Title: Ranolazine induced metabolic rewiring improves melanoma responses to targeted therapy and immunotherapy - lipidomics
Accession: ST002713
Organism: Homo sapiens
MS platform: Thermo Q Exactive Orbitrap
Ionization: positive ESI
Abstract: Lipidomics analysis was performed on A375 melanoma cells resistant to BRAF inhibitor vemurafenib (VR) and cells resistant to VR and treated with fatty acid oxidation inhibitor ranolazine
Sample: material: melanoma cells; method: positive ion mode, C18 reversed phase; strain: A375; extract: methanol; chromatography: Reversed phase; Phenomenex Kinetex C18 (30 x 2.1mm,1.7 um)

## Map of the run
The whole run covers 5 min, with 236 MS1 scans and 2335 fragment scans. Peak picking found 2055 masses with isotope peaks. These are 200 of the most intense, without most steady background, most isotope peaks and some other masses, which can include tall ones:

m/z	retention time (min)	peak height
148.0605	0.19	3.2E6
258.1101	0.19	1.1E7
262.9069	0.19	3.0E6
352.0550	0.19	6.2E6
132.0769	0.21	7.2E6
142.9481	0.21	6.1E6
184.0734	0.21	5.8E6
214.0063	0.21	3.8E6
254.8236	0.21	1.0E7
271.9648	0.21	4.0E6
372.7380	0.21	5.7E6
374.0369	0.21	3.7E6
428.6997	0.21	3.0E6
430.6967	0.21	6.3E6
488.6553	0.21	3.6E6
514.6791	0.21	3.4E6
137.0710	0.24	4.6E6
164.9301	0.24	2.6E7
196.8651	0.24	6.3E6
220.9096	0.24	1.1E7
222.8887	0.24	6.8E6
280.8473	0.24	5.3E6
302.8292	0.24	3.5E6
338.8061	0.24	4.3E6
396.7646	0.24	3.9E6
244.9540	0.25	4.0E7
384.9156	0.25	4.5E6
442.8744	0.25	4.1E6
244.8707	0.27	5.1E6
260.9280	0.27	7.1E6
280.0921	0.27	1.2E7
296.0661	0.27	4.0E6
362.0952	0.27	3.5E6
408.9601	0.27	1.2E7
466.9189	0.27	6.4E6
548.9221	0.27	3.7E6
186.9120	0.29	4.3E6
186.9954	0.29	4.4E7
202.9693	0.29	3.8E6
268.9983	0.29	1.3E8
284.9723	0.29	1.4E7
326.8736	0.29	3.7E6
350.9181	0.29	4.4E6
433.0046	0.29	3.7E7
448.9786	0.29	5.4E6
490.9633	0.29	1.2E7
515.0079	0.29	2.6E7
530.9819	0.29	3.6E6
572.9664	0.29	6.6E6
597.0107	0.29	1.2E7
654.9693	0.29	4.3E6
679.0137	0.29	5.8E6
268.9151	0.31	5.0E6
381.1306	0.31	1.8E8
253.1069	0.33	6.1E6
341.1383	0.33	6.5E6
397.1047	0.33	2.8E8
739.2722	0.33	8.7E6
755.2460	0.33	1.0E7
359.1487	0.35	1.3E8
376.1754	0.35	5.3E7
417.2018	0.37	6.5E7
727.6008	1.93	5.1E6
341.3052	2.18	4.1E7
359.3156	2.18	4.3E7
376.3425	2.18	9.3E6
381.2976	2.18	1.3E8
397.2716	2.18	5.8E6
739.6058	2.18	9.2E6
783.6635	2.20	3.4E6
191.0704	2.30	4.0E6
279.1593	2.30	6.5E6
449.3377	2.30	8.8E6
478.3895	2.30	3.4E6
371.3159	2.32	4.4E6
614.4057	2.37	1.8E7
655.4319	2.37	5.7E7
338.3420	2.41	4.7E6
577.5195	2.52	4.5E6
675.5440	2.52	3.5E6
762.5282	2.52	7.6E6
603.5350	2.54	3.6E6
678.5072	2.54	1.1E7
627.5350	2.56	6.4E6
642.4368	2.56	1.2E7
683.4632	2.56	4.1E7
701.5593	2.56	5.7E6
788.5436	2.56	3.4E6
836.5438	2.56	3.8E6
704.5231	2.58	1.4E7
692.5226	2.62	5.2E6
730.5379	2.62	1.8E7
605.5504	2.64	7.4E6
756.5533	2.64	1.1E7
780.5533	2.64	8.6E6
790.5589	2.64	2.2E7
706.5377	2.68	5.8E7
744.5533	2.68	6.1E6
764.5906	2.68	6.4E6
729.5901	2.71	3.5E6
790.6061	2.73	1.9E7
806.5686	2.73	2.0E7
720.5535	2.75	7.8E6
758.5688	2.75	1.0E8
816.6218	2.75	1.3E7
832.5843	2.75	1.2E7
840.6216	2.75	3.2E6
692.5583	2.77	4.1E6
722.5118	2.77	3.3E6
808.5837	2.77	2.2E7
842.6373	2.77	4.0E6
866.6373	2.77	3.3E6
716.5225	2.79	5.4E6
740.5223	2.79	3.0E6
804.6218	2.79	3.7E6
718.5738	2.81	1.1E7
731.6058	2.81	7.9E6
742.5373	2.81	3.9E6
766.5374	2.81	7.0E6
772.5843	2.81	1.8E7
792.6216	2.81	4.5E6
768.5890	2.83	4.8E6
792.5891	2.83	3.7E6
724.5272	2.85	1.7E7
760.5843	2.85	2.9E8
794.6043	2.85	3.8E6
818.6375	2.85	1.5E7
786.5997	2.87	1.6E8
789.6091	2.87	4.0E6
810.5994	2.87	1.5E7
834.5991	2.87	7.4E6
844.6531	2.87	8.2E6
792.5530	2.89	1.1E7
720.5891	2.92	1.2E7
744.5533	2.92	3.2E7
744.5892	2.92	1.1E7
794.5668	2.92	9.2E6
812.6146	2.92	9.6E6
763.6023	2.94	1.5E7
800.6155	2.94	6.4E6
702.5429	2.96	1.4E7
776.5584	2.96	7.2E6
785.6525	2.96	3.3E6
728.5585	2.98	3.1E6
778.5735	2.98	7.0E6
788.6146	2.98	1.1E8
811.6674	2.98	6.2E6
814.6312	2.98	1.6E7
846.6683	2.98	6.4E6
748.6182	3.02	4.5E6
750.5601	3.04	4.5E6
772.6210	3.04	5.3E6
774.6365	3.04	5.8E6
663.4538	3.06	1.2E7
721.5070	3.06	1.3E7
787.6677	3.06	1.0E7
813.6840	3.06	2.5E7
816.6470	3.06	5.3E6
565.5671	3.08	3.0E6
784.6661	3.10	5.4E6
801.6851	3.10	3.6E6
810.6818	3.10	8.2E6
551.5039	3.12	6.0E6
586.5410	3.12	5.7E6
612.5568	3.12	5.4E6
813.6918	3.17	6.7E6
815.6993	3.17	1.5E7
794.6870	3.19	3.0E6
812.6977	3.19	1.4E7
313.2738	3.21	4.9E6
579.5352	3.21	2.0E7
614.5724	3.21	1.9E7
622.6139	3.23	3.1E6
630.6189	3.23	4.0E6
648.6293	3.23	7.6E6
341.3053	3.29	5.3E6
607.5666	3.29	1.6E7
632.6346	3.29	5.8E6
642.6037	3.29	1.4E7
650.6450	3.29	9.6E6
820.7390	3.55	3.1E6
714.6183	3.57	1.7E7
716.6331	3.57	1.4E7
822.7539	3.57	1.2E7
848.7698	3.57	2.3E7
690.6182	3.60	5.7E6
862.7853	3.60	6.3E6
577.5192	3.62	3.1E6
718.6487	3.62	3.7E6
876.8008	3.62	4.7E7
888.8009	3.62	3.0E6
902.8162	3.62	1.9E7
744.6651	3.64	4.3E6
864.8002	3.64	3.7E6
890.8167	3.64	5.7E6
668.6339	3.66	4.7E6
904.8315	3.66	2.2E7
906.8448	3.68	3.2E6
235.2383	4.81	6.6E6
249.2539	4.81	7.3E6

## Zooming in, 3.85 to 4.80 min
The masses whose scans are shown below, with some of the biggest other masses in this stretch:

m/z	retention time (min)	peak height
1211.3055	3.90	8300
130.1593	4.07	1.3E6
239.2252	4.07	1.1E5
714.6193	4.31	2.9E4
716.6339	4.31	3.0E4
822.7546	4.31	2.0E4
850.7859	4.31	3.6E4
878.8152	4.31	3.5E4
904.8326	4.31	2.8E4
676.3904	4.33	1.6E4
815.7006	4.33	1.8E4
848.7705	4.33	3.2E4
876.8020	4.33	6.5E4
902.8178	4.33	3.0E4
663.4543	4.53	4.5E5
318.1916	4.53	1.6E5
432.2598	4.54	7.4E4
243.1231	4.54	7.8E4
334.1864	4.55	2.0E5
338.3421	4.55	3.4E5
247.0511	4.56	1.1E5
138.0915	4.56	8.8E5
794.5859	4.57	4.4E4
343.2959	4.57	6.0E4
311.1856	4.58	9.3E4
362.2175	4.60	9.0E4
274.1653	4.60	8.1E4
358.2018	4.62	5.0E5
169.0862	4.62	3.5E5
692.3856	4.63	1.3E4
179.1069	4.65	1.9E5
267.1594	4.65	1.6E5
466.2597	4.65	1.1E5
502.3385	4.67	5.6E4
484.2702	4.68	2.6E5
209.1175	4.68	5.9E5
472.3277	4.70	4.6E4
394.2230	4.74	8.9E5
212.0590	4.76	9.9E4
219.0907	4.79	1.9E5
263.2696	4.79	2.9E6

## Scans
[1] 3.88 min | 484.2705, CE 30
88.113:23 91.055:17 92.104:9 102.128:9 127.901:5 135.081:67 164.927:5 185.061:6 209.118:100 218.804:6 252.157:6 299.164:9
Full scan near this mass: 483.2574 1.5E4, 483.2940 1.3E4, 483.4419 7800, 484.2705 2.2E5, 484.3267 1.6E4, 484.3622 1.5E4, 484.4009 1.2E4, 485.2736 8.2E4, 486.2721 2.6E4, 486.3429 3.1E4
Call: Composition C28H38NO6+; not identified further. Estimated probability 0.99. Class: Benzene and substituted derivatives.

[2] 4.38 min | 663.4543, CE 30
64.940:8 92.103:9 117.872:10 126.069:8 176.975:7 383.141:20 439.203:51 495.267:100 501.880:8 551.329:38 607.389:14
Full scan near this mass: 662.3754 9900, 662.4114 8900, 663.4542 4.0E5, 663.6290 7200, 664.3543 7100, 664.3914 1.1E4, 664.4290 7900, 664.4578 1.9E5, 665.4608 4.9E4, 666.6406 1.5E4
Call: Neutral formula C42H63O4P ([M+H]+); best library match Tris(2,4-di-tert-butylphenyl)phosphate, SMILES c1(OP(=O)(Oc2ccc(C(C)(C)C)cc2C(C)(C)C)Oc2ccc(C(C)(C)C)cc2C(C)(C)C)ccc(C(C)(C)C)cc1C(C)(C)C. Belongs to Organic acids and derivatives > Organic phosphoric acids and derivatives.

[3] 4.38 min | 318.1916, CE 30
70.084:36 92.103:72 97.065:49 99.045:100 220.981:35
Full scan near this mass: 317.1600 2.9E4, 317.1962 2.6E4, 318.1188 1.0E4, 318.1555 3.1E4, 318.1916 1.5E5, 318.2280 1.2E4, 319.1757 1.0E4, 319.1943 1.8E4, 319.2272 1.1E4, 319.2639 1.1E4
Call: Best ion formula, uncertain: C15H28NO6+. A better scan would help confirm this. Estimated probability 0.87.

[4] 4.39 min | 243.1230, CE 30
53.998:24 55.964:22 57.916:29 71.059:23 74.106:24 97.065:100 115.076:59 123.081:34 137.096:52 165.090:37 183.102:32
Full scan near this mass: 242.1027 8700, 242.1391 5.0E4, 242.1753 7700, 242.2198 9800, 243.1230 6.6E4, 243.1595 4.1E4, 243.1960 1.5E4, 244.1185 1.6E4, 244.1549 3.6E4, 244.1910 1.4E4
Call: Best ion formula, uncertain: C12H19O5+. Estimated probability 0.51. The spectrum may be mixed.
Structure candidates for C12H18O5 [M+H]+, most likely first: CC(=O)OC1C(=O)CC2OC(C)(C)OCC21C 0.27; not listed 0.73

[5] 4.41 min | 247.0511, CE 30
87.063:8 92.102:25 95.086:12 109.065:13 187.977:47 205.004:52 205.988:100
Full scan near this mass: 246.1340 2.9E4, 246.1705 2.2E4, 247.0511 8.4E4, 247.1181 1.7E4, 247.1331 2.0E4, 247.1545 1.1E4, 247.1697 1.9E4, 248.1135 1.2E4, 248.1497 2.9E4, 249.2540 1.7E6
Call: Likely inorganic or metal-containing ion. Estimated probability 0.80. The spectrum may be mixed.

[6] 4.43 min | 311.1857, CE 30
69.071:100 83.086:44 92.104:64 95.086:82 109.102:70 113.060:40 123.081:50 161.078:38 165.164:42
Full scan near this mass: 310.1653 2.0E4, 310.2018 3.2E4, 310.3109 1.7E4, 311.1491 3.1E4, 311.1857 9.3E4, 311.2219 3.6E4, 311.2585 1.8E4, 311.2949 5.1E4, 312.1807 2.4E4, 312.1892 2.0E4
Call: Best ion formula, uncertain: C17H27O5+. A better scan would help confirm this. Estimated probability 0.71. The spectrum may be mixed.

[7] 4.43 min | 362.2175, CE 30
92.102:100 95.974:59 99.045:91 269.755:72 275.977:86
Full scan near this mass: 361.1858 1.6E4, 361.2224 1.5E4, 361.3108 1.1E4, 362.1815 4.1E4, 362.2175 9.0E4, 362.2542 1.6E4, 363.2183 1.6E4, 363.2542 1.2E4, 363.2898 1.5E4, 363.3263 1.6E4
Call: Best ion formula, uncertain: C17H32NO7+. A better scan would help confirm this. Some main peaks are unassigned, so the spectrum may be mixed.

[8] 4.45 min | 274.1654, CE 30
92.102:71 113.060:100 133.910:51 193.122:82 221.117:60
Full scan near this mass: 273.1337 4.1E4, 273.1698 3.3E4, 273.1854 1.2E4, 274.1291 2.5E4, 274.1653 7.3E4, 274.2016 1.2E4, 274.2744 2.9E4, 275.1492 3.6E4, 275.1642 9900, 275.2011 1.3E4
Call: Composition C13H24NO5+; not identified further. A better scan would help confirm this. The spectrum may be mixed.

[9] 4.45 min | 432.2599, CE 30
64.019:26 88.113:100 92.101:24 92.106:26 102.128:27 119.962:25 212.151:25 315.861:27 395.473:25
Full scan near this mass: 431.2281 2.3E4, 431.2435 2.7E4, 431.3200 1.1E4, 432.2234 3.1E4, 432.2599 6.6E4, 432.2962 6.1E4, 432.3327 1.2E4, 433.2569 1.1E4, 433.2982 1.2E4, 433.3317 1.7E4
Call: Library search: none. No confident formula. Fragments with one fitting formula: 102.128 C6H16N+, 88.113 C5H14N+, 64.019 C4H2N+. The spectrum may be mixed.

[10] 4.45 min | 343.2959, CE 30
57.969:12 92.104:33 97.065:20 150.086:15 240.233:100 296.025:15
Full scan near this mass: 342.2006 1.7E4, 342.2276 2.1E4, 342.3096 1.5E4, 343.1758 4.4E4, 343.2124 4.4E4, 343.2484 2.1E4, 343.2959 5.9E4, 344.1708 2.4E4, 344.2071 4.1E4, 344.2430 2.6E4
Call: Composition C19H39N2O3+; not identified further. Estimated probability 0.99. Class: Carboxylic acids and derivatives.

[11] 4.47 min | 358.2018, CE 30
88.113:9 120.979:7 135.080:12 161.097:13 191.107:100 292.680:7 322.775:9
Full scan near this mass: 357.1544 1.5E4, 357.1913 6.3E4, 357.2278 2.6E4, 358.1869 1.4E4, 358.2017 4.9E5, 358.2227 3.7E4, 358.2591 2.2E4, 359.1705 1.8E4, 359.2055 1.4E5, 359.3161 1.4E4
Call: Composition C21H28NO4+; not identified further. A better scan would help confirm this.

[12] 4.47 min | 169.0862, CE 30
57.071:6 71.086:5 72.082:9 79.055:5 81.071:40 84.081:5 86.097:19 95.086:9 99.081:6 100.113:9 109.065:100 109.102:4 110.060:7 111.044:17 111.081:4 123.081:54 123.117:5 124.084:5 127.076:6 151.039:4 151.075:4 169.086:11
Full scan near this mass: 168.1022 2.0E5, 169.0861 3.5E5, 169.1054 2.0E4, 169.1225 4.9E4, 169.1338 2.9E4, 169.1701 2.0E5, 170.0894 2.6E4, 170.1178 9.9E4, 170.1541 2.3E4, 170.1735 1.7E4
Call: Level 4: C9H13O3+.

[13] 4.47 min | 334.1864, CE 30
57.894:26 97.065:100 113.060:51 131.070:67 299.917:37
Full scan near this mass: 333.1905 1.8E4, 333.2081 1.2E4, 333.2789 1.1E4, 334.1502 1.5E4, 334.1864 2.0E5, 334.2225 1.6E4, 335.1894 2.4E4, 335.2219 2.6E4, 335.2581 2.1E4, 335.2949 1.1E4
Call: Ion C15H28NO7+, likely [M+NH4]+ of C15H24O7; structure open. A better scan would help confirm this. Estimated probability 0.75.

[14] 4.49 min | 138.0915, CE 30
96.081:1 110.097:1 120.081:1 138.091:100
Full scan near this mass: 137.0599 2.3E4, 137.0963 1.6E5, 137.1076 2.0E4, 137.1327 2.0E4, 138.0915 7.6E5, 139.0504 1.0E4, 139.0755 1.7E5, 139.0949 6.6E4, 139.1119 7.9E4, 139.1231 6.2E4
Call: Composition C8H12NO+; not identified further. Estimated probability 1.00.
Structure candidates for C8H11NO [M+H]+, most likely first: 1,2,3,4,5,6-hexahydro-7H-cyclopenta[b]pyridin-7-one, O=C1CCC2=C1NCCC2 0.18; not listed 0.82

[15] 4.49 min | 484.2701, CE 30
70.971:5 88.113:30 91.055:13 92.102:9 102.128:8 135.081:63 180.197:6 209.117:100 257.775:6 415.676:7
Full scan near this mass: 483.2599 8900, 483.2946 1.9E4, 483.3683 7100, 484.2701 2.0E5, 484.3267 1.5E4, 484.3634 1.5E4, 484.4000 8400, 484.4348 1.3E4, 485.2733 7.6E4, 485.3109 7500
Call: Best ion formula, uncertain: C28H38NO6+. This ion alone may not settle the call. Estimated probability 0.82.

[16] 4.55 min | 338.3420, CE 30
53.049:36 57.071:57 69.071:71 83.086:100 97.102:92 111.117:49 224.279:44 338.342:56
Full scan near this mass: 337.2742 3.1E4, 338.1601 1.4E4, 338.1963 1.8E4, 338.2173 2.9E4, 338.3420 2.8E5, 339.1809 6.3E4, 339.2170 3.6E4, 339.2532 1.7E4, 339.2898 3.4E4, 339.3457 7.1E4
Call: Composition C22H44NO+; not identified further. Estimated probability 1.00.

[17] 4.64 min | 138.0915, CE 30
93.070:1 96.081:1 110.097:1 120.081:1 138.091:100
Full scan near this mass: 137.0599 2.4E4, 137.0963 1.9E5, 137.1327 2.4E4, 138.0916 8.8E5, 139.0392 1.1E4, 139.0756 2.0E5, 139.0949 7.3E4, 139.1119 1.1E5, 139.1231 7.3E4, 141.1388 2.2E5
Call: Composition C8H12NO+; not identified further. Estimated probability 1.00.

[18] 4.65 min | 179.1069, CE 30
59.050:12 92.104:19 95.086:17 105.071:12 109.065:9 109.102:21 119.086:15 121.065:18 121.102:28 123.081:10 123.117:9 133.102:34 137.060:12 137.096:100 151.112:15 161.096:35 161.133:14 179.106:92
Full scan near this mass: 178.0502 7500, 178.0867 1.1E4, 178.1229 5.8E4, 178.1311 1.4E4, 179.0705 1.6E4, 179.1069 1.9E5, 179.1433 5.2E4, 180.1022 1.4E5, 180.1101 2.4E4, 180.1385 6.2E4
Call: Composition C11H15O2+; not identified further. Estimated probability 1.00. Class: Organooxygen compounds.

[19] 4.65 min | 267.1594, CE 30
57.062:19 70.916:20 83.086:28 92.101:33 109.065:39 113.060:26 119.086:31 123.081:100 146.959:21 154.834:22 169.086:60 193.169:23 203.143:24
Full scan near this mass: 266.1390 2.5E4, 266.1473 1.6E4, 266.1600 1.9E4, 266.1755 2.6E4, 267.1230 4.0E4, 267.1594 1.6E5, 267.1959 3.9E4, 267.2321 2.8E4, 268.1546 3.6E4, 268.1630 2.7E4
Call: Composition C15H23O4+; not identified further. Estimated probability 0.95.

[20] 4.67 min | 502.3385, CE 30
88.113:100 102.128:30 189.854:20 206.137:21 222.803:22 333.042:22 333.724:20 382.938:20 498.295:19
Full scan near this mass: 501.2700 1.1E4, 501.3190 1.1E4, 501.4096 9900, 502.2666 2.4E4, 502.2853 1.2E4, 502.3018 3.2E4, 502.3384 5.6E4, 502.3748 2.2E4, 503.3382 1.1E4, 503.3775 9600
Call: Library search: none. Formula candidates: C26H48NO8+ 0.15. Fragments with one fitting formula: 102.128 C6H16N+, 88.113 C5H14N+. The spectrum may be mixed.

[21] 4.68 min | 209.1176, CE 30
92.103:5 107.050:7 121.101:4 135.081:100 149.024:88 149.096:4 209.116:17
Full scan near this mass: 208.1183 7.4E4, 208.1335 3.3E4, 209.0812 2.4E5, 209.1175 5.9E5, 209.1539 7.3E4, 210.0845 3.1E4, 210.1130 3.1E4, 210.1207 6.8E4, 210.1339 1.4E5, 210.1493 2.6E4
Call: Composition C12H17O3+; not identified further. Possibly formed in the source. Estimated probability 0.99.

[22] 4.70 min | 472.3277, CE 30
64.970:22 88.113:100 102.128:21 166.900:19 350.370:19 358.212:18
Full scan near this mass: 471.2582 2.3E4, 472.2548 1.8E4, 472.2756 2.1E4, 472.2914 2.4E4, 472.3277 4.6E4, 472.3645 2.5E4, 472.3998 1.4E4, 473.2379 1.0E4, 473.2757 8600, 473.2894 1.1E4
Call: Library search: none. No confident formula. Fragments with one fitting formula: 102.128 C6H16N+, 88.113 C5H14N+. The spectrum may be mixed.

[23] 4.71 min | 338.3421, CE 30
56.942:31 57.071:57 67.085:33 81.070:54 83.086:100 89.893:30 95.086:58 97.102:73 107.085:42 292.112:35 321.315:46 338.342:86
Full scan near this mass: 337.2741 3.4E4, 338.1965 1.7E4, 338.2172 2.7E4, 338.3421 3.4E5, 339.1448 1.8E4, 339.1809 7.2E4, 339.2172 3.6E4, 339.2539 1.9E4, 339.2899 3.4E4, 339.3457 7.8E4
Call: Composition C22H44NO+; not identified further. Estimated probability 0.96.

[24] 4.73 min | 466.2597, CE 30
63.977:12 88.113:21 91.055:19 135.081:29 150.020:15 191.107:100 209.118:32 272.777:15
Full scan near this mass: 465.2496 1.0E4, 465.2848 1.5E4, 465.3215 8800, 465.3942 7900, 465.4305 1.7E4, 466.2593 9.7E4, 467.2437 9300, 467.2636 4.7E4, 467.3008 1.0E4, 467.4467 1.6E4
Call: Composition C28H36NO5+; not identified further. Estimated probability 0.93. Class: Benzene and substituted derivatives.

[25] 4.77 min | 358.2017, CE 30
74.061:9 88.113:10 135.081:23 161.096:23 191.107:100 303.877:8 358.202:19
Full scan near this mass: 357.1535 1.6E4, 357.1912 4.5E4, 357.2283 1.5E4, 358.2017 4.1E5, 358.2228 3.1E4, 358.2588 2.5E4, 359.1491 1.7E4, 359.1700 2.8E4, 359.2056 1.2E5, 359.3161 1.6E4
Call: Composition C21H28NO4+; not identified further. Estimated probability 1.00. Class: Benzene and substituted derivatives.

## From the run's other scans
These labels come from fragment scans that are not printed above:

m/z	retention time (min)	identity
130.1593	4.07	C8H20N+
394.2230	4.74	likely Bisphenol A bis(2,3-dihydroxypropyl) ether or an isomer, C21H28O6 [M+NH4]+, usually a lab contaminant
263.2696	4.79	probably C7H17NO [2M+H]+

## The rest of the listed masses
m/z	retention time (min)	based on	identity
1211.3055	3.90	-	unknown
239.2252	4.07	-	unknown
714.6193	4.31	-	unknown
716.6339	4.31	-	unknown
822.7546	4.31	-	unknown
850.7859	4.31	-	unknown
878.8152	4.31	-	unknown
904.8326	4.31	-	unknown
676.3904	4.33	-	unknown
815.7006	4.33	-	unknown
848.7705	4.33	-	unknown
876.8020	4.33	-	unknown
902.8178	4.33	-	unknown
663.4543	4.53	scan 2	putatively Tris(2,4-di-tert-butylphenyl)phosphate, C42H63O4P [M+H]+, usually a lab contaminant
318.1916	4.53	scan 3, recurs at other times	tentatively C15H28NO6+ (perhaps background, or a peak's tail)
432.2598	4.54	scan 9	unknown
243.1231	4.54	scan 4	tentatively C12H19O5+ (the spectrum may be mixed)
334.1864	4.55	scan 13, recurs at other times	probably C15H24O7 [M+NH4]+ (perhaps background, or a peak's tail)
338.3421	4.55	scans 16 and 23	C22H44NO+
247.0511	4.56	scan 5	probably an inorganic or metal-containing ion
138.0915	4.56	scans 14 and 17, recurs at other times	C8H12NO+ (perhaps background, or a peak's tail)
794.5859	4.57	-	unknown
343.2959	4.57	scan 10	C19H39N2O3+
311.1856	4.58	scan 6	tentatively C17H27O5+ (the spectrum may be mixed)
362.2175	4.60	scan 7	tentatively C17H32NO7+ (the spectrum may be mixed)
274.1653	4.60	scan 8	probably C13H24NO5+ (the spectrum may be mixed)
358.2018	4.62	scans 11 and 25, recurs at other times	probably C21H28NO4+ (perhaps background, or a peak's tail)
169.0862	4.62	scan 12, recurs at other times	C9H13O3+ (perhaps background, or a peak's tail)
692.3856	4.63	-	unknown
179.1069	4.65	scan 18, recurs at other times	C11H15O2+ (perhaps background, or a peak's tail)
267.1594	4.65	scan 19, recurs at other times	C15H23O4+ (perhaps background, or a peak's tail)
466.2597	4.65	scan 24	C28H36NO5+
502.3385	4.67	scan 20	unknown
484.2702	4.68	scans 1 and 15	C28H38NO6+
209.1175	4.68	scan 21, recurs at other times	C12H17O3+ (perhaps background, or a peak's tail)
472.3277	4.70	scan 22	unknown
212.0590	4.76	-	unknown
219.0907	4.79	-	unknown